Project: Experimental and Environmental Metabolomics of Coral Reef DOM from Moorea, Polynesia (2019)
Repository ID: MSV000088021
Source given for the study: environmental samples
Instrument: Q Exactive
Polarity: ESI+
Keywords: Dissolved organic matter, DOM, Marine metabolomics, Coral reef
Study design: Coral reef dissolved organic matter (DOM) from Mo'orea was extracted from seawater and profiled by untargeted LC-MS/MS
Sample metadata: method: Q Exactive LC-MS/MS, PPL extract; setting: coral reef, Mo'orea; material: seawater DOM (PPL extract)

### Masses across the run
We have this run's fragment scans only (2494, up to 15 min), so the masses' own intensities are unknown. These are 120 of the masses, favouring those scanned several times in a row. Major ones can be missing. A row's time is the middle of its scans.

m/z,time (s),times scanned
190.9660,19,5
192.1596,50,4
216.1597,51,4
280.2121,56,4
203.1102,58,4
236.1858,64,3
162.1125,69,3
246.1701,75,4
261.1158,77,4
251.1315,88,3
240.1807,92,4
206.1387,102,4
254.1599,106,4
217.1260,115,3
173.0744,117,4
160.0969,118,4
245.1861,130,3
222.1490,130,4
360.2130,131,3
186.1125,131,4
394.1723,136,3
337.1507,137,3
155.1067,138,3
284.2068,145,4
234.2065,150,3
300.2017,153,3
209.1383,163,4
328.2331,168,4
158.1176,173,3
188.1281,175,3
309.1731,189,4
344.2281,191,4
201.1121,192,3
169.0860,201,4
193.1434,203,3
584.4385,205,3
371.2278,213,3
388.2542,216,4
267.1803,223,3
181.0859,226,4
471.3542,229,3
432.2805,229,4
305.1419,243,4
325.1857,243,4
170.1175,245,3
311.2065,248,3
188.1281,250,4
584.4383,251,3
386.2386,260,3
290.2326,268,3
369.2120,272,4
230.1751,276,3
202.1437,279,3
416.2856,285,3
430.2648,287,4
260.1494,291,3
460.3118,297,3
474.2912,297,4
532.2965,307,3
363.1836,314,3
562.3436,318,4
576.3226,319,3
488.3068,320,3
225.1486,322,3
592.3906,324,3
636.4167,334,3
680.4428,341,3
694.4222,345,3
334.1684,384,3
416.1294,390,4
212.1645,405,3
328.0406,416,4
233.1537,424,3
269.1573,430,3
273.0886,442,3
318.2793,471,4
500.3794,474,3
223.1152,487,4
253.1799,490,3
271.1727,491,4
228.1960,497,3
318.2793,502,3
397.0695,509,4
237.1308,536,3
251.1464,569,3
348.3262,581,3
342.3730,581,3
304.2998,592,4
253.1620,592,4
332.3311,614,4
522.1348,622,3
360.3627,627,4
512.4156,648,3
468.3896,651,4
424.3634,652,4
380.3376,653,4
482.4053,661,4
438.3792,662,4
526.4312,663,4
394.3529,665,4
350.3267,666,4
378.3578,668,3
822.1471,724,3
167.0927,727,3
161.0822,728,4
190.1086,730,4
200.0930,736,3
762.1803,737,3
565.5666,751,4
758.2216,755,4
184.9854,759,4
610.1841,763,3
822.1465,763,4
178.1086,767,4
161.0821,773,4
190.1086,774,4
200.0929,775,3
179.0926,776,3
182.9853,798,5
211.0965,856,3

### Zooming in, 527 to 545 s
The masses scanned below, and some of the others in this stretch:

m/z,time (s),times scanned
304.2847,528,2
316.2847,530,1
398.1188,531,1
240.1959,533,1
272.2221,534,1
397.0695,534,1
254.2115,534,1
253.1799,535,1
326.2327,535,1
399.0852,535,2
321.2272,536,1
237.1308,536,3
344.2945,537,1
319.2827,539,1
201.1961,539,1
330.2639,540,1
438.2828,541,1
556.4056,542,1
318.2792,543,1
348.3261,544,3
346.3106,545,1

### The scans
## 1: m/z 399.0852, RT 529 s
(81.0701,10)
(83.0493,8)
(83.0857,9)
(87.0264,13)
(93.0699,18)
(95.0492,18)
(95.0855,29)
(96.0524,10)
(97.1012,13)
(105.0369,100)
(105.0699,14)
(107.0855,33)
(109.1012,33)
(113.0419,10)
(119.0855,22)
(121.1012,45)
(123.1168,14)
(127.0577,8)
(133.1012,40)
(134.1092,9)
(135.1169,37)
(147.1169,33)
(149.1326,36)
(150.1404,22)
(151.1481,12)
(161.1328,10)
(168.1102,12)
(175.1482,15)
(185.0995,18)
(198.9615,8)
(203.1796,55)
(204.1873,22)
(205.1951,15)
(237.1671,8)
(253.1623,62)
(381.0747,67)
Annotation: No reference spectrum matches. Formula: undetermined. Losses from the precursor: H2O to 381.0747. By mass alone: 161.1328 C12H17+, 151.1481 C11H19+, 149.1326 C11H17+, 147.1169 C11H15+, 135.1169 C10H15+, 133.1012 C10H13+, 123.1168 C9H15+, 121.1012 C9H13+, 119.0855 C9H11+, 109.1012 C8H13+, 107.0855 C8H11+, 105.0699 C8H9+, 97.1012 C7H13+, 95.0855 C7H11+, 95.0492 C6H7O+, 93.0699 C7H9+, 83.0857 C6H11+, 83.0493 C5H7O+, 81.0701 C6H9+.

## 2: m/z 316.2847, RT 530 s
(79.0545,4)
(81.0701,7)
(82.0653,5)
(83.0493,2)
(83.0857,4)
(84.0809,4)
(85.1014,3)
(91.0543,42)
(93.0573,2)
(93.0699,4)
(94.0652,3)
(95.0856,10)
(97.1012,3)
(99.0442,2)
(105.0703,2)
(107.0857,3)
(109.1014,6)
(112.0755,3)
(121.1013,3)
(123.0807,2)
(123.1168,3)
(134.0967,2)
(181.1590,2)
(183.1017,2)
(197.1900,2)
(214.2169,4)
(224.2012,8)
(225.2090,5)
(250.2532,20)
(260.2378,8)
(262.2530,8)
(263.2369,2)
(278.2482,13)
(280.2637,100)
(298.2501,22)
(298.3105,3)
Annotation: Likely formula C18H37NO3 ([M+H]+, ion C18H38NO3+).
Peak assignments:
81.0701 = C6H9+
82.0653 = C5H8N+
84.0809 = C5H10N+
91.0543 = C7H7+
93.0699 = C7H9+
95.0856 = C7H11+
109.1014 = C8H13+
250.2532 = C17H32N+
262.2530 = C18H32N+ (loss of 3 H2O)
280.2637 = C18H34NO+ (loss of 2 H2O)

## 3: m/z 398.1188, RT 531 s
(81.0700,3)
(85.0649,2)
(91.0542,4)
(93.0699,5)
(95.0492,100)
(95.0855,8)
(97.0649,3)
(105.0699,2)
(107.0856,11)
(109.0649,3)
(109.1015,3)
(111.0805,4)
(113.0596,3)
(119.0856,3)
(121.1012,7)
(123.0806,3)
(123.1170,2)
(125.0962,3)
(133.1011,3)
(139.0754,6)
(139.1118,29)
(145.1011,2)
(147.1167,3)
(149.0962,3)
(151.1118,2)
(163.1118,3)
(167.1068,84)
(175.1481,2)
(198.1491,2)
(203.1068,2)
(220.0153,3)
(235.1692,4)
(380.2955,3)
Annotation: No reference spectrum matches. Candidate ion formulas, none certain: C25H17FNO3+, score 0.53; C16H20N3O9+, score 0.11. Under C25H17FNO3+: peaks explained: 95.0492 C6H7O+, 93.0699 C7H9+.

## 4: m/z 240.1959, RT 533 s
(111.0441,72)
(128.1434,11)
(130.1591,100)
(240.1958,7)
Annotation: Likely formula C14H25NO2 ([M+H]+, ion C14H26NO2+).
Peak assignments:
111.0441 = C6H7O2+
128.1434 = C8H18N+
130.1591 = C8H20N+
240.1958 = C14H26NO2+ precursor
Chance of each structure for C14H25NO2 [M+H]+:
[5-[(octylamino)methyl]furan-2-yl]methanol, CCCCCCCCNCc1ccc(CO)o1 (45%)
[5-[(dibutylamino)methyl]furan-2-yl]methanol, CCCCN(CCCC)Cc1ccc(CO)o1 (24%)
[5-[[bis(2-methylpropyl)amino]methyl]furan-2-yl]methanol, CC(C)CN(Cc1ccc(CO)o1)CC(C)C (4%)
not listed (27%)

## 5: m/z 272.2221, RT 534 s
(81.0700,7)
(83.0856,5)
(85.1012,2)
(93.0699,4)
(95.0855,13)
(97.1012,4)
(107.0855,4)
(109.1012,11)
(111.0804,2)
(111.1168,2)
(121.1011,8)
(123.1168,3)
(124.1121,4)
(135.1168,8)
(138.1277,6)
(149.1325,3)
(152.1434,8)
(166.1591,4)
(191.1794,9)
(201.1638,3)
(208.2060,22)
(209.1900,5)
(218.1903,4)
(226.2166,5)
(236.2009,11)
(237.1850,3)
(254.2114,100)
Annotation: Likely formula C15H29NO3 ([M+H]+, ion C15H30NO3+).
Peak assignments:
81.0700 = C6H9+
83.0856 = C6H11+
95.0855 = C7H11+
97.1012 = C7H13+
107.0855 = C8H11+
109.1012 = C8H13+
121.1011 = C9H13+
135.1168 = C10H15+
138.1277 = C9H16N+
152.1434 = C10H18N+
166.1591 = C11H20N+
191.1794 = C14H23+
208.2060 = C14H26N+ (loss of CH2O2 + H2O)
209.1900 = C14H25O+ (loss of CH5NO2)
226.2166 = C14H28NO+ (loss of CH2O2)
236.2009 = C15H26NO+ (loss of 2 H2O)
254.2114 = C15H28NO2+ (loss of H2O)
Chance of each structure for C15H29NO3 [M+H]+:
15-amino-15-oxopentadecanoic acid, NC(=O)CCCCCCCCCCCCCC(=O)O (in silico) (16%)
not listed (84%)

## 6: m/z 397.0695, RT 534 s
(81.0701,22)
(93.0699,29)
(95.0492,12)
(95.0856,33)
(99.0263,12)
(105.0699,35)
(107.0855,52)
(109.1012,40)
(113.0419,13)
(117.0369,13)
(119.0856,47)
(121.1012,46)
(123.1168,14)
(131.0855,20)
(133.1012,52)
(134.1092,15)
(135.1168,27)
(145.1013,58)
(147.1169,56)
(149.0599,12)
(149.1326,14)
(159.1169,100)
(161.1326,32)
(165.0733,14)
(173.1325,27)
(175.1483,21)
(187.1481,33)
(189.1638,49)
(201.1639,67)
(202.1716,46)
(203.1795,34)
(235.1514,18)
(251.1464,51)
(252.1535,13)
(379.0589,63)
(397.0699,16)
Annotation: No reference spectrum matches. Formula: undetermined. Losses from the precursor: H2O to 379.0589. By mass alone: 173.1325 C13H17+, 161.1326 C12H17+, 159.1169 C12H15+, 149.1326 C11H17+, 147.1169 C11H15+, 145.1013 C11H13+, 135.1168 C10H15+, 133.1012 C10H13+, 131.0855 C10H11+, 123.1168 C9H15+, 121.1012 C9H13+, 119.0856 C9H11+, 109.1012 C8H13+, 107.0855 C8H11+, 105.0699 C8H9+, 95.0856 C7H11+, 95.0492 C6H7O+, 93.0699 C7H9+, 81.0701 C6H9+.

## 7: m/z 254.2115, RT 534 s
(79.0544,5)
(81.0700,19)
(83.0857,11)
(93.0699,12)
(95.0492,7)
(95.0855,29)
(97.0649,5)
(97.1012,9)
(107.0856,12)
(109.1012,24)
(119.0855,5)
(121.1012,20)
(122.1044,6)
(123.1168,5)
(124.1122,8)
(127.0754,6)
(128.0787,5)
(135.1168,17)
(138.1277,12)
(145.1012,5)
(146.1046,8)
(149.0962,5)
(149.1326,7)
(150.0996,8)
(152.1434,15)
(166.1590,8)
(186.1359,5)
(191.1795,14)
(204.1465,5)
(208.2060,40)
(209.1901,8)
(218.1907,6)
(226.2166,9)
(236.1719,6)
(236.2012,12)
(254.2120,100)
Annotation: Elutes with scan 5, and the two masses fit one molecule, C15H29NO3, as [M+H]+ there and [M+H-H2O]+ here. So this ion is probably C15H28NO2+.
Peak assignments:
79.0544 = C6H7+
81.0700 = C6H9+
83.0857 = C6H11+
93.0699 = C7H9+
95.0492 = C6H7O+
95.0855 = C7H11+
97.0649 = C6H9O+
97.1012 = C7H13+
107.0856 = C8H11+
109.1012 = C8H13+
119.0855 = C9H11+
121.1012 = C9H13+
123.1168 = C9H15+
124.1122 = C8H14N+
127.0754 = C7H11O2+
135.1168 = C10H15+
138.1277 = C9H16N+
149.1326 = C11H17+
152.1434 = C10H18N+
166.1590 = C11H20N+ (loss of C4H8O2)
191.1795 = C14H23+ (loss of CH5NO2)
208.2060 = C14H26N+ (loss of CH2O2)
209.1901 = C14H25O+ (loss of CH3NO)
218.1907 = C15H24N+ (loss of 2 H2O)
226.2166 = C14H28NO+ (loss of CO)
236.2012 = C15H26NO+ (loss of H2O)
254.2120 = C15H28NO2+ precursor

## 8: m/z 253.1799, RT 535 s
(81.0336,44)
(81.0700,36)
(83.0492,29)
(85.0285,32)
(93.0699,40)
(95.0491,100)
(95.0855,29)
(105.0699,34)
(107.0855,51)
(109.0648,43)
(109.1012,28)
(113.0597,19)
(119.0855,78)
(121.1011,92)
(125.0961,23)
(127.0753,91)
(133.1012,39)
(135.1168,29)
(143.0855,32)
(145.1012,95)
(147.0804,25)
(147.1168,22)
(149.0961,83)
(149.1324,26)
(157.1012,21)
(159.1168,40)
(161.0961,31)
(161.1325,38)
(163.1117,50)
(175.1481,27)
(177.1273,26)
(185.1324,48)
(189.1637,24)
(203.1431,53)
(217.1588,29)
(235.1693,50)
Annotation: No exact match. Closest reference: Dihydroartemisinin, CC1CCC2C(C)C(O)OC3OC4(C)CCC1C32OO4 ([M+H-H2O]+ 267.1591), shifted by -13.9793 (+H2 -O). That gives C15H25O3+. The scaffold is a hypothesis.
Peak assignments:
81.0700 = C6H9+
93.0699 = C7H9+
95.0491 = C6H7O+
95.0855 = C7H11+
105.0699 = C8H9+
107.0855 = C8H11+
109.0648 = C7H9O+
109.1012 = C8H13+
119.0855 = C9H11+
121.1011 = C9H13+
125.0961 = C8H13O+
133.1012 = C10H13+
135.1168 = C10H15+
147.1168 = C11H15+
149.0961 = C10H13O+
149.1324 = C11H17+
157.1012 = C12H13+
159.1168 = C12H15+
161.1325 = C12H17+ (loss of C3H8O3)
163.1117 = C11H15O+ (loss of C4H10O2)
175.1481 = C13H19+ (loss of C2H6O3)
177.1273 = C12H17O+ (loss of C3H8O2)
185.1324 = C14H17+
189.1637 = C14H21+ (loss of CH2O2 + H2O)
203.1431 = C14H19O+
217.1588 = C15H21O+ (loss of 2 H2O)
235.1693 = C15H23O2+ (loss of H2O)

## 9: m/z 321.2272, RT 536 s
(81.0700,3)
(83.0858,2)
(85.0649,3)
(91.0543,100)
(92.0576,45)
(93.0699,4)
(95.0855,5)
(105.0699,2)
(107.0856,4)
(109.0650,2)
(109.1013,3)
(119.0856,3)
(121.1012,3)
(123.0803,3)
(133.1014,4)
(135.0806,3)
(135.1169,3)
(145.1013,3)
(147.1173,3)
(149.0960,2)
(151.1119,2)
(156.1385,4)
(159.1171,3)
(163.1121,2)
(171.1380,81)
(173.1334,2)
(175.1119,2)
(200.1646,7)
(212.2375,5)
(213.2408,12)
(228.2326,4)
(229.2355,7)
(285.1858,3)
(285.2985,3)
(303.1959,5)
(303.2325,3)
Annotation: Likely formula C16H32O6 ([M+H]+, ion C16H33O6+). A better scan would help confirm this.
Peak assignments:
91.0543 = C7H7+
95.0855 = C7H11+
133.1014 = C10H13+
171.1380 = C10H19O2+
Chance of each structure for C16H32O6 [M+H]+:
2-[2-[2-(2-hydroxyethoxy)ethoxy]ethoxy]ethyl octanoate, CCCCCCCC(=O)OCCOCCOCCOCCO (10%)
not listed (90%)

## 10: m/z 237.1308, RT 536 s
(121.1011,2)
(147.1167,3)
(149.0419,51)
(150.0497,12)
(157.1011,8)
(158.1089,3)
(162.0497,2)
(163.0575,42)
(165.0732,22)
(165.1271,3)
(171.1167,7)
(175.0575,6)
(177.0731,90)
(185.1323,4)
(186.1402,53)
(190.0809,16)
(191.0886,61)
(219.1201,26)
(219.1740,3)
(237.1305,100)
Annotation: Composition C14H21OS+; not identified further.
Peak assignments:
149.0419 = C9H9S+ (loss of C5H12O)
150.0497 = C9H10S+•
157.1011 = C12H13+
163.0575 = C10H11S+ (loss of C4H10O)
165.0732 = C10H13S+ (loss of C4H8O)
171.1167 = C13H15+
175.0575 = C11H11S+
177.0731 = C11H13S+ (loss of C3H8O)
185.1323 = C14H17+
186.1402 = C14H18+•
190.0809 = C12H14S+•
191.0886 = C12H15S+ (loss of C2H6O)
219.1201 = C14H19S+ (loss of H2O)
237.1305 = C14H21OS+ precursor

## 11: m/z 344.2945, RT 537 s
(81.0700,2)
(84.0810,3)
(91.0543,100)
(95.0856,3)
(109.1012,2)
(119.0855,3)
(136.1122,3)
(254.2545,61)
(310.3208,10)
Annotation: Best ion formula, uncertain: C23H38NO+.
Peak assignments:
91.0543 = C7H7+

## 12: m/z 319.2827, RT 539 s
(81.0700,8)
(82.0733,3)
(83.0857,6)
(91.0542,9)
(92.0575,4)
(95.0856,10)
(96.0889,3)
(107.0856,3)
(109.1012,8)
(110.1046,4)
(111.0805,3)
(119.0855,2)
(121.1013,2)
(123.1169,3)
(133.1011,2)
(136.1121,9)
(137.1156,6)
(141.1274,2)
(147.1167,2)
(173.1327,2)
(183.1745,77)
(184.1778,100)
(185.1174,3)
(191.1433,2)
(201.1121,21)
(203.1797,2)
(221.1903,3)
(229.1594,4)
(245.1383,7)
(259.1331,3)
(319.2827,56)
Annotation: Composition C21H36NO+; not identified further. The selected precursor is its M+1 isotope peak.

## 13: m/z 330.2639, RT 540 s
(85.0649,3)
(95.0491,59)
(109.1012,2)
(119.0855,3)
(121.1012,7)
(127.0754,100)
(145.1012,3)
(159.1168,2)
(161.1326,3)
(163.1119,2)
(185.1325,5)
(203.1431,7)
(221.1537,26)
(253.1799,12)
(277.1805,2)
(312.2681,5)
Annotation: Likely formula C18H32O4 ([M+NH4]+, ion C18H36NO4+).
Peak assignments:
95.0491 = C6H7O+
121.1012 = C9H13+
127.0754 = C7H11O2+
253.1799 = C15H25O3+

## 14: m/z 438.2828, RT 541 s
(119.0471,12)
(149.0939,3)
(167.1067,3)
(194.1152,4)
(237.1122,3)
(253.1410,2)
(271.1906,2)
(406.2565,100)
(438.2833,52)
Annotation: Best ion formula, uncertain: C22H41NNaO6+.
Peak assignments:
119.0471 = C6H8NaO+
194.1152 = C9H17NNaO2+
406.2565 = C21H37NNaO5+ (loss of CH4O)
438.2833 = C22H41NNaO6+ precursor

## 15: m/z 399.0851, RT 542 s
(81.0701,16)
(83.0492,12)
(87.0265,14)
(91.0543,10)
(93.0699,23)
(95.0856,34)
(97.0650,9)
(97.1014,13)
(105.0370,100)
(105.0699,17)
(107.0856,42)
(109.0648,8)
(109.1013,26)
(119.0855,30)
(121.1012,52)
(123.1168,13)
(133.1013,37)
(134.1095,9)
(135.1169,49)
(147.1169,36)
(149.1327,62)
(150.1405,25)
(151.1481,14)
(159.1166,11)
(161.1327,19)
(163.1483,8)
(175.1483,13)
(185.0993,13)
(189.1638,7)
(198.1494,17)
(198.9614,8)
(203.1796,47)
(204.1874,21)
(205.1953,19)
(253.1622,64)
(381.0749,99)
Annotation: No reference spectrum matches. Formula: undetermined. Losses from the precursor: H2O to 381.0749. By mass alone: 163.1483 C12H19+, 161.1327 C12H17+, 159.1166 C12H15+, 151.1481 C11H19+, 149.1327 C11H17+, 147.1169 C11H15+, 135.1169 C10H15+, 133.1013 C10H13+, 123.1168 C9H15+, 121.1012 C9H13+, 119.0855 C9H11+, 109.1013 C8H13+, 109.0648 C7H9O+, 107.0856 C8H11+, 105.0699 C8H9+, 97.1014 C7H13+, 97.0650 C6H9O+, 95.0856 C7H11+, 93.0699 C7H9+, 91.0543 C7H7+, 83.0492 C5H7O+, 81.0701 C6H9+.

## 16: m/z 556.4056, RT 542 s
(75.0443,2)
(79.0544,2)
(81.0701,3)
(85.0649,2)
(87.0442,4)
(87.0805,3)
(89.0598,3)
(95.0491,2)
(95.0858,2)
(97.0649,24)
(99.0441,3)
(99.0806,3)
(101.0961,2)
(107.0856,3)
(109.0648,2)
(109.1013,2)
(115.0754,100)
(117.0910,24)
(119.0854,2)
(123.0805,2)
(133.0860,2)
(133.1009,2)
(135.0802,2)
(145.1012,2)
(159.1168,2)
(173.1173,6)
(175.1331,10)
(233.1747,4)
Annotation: Likely formula C27H54O10 ([M+NH4]+, ion C27H58NO10+).
Peak assignments:
97.0649 = C6H9O+
115.0754 = C6H11O2+
117.0910 = C6H13O2+
173.1173 = C9H17O3+
175.1331 = C9H19O3+

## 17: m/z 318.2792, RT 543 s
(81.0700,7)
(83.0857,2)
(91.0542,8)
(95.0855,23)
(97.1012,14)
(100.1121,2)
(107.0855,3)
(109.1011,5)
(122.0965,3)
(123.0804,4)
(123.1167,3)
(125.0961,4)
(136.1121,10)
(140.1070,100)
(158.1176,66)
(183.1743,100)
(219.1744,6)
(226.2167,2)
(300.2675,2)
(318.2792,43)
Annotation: Composition C21H36NO+; not identified further.
Peak assignments:
81.0700 = C6H9+
91.0542 = C7H7+
95.0855 = C7H11+
97.1012 = C7H13+
109.1011 = C8H13+
125.0961 = C8H13O+
136.1121 = C9H14N+
140.1070 = C8H14NO+
183.1743 = C12H23O+
219.1744 = C15H23O+ (loss of C6H13N)
318.2792 = C21H36NO+ precursor

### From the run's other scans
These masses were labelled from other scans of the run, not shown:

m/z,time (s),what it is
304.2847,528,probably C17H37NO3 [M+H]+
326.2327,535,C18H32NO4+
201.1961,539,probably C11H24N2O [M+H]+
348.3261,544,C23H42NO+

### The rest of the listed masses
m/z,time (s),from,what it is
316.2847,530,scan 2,probably C18H37NO3 [M+H]+
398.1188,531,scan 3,no label
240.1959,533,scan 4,probably C14H25NO2 [M+H]+
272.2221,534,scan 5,probably C15H29NO3 [M+H]+
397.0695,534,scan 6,no label
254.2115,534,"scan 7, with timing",probably [M+H-H2O]+ of the molecule that gives 272.2221 (C15H29NO3)
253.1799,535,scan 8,C15H25O3+
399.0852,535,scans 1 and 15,no label
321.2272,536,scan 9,probably C16H32O6 [M+H]+
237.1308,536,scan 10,C14H21OS+
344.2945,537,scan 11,tentatively C23H38NO+
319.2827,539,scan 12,perhaps an isotope peak of C21H36NO+
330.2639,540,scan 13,probably C18H32O4 [M+NH4]+
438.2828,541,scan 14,tentatively C22H41NNaO6+
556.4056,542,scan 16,probably C27H54O10 [M+NH4]+
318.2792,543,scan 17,C21H36NO+
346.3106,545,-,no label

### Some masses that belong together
- At 534 s, 2 masses probably come from one molecule, C15H29NO3: 272.2221 [M+H]+ and 254.2115 [M+H-H2O]+.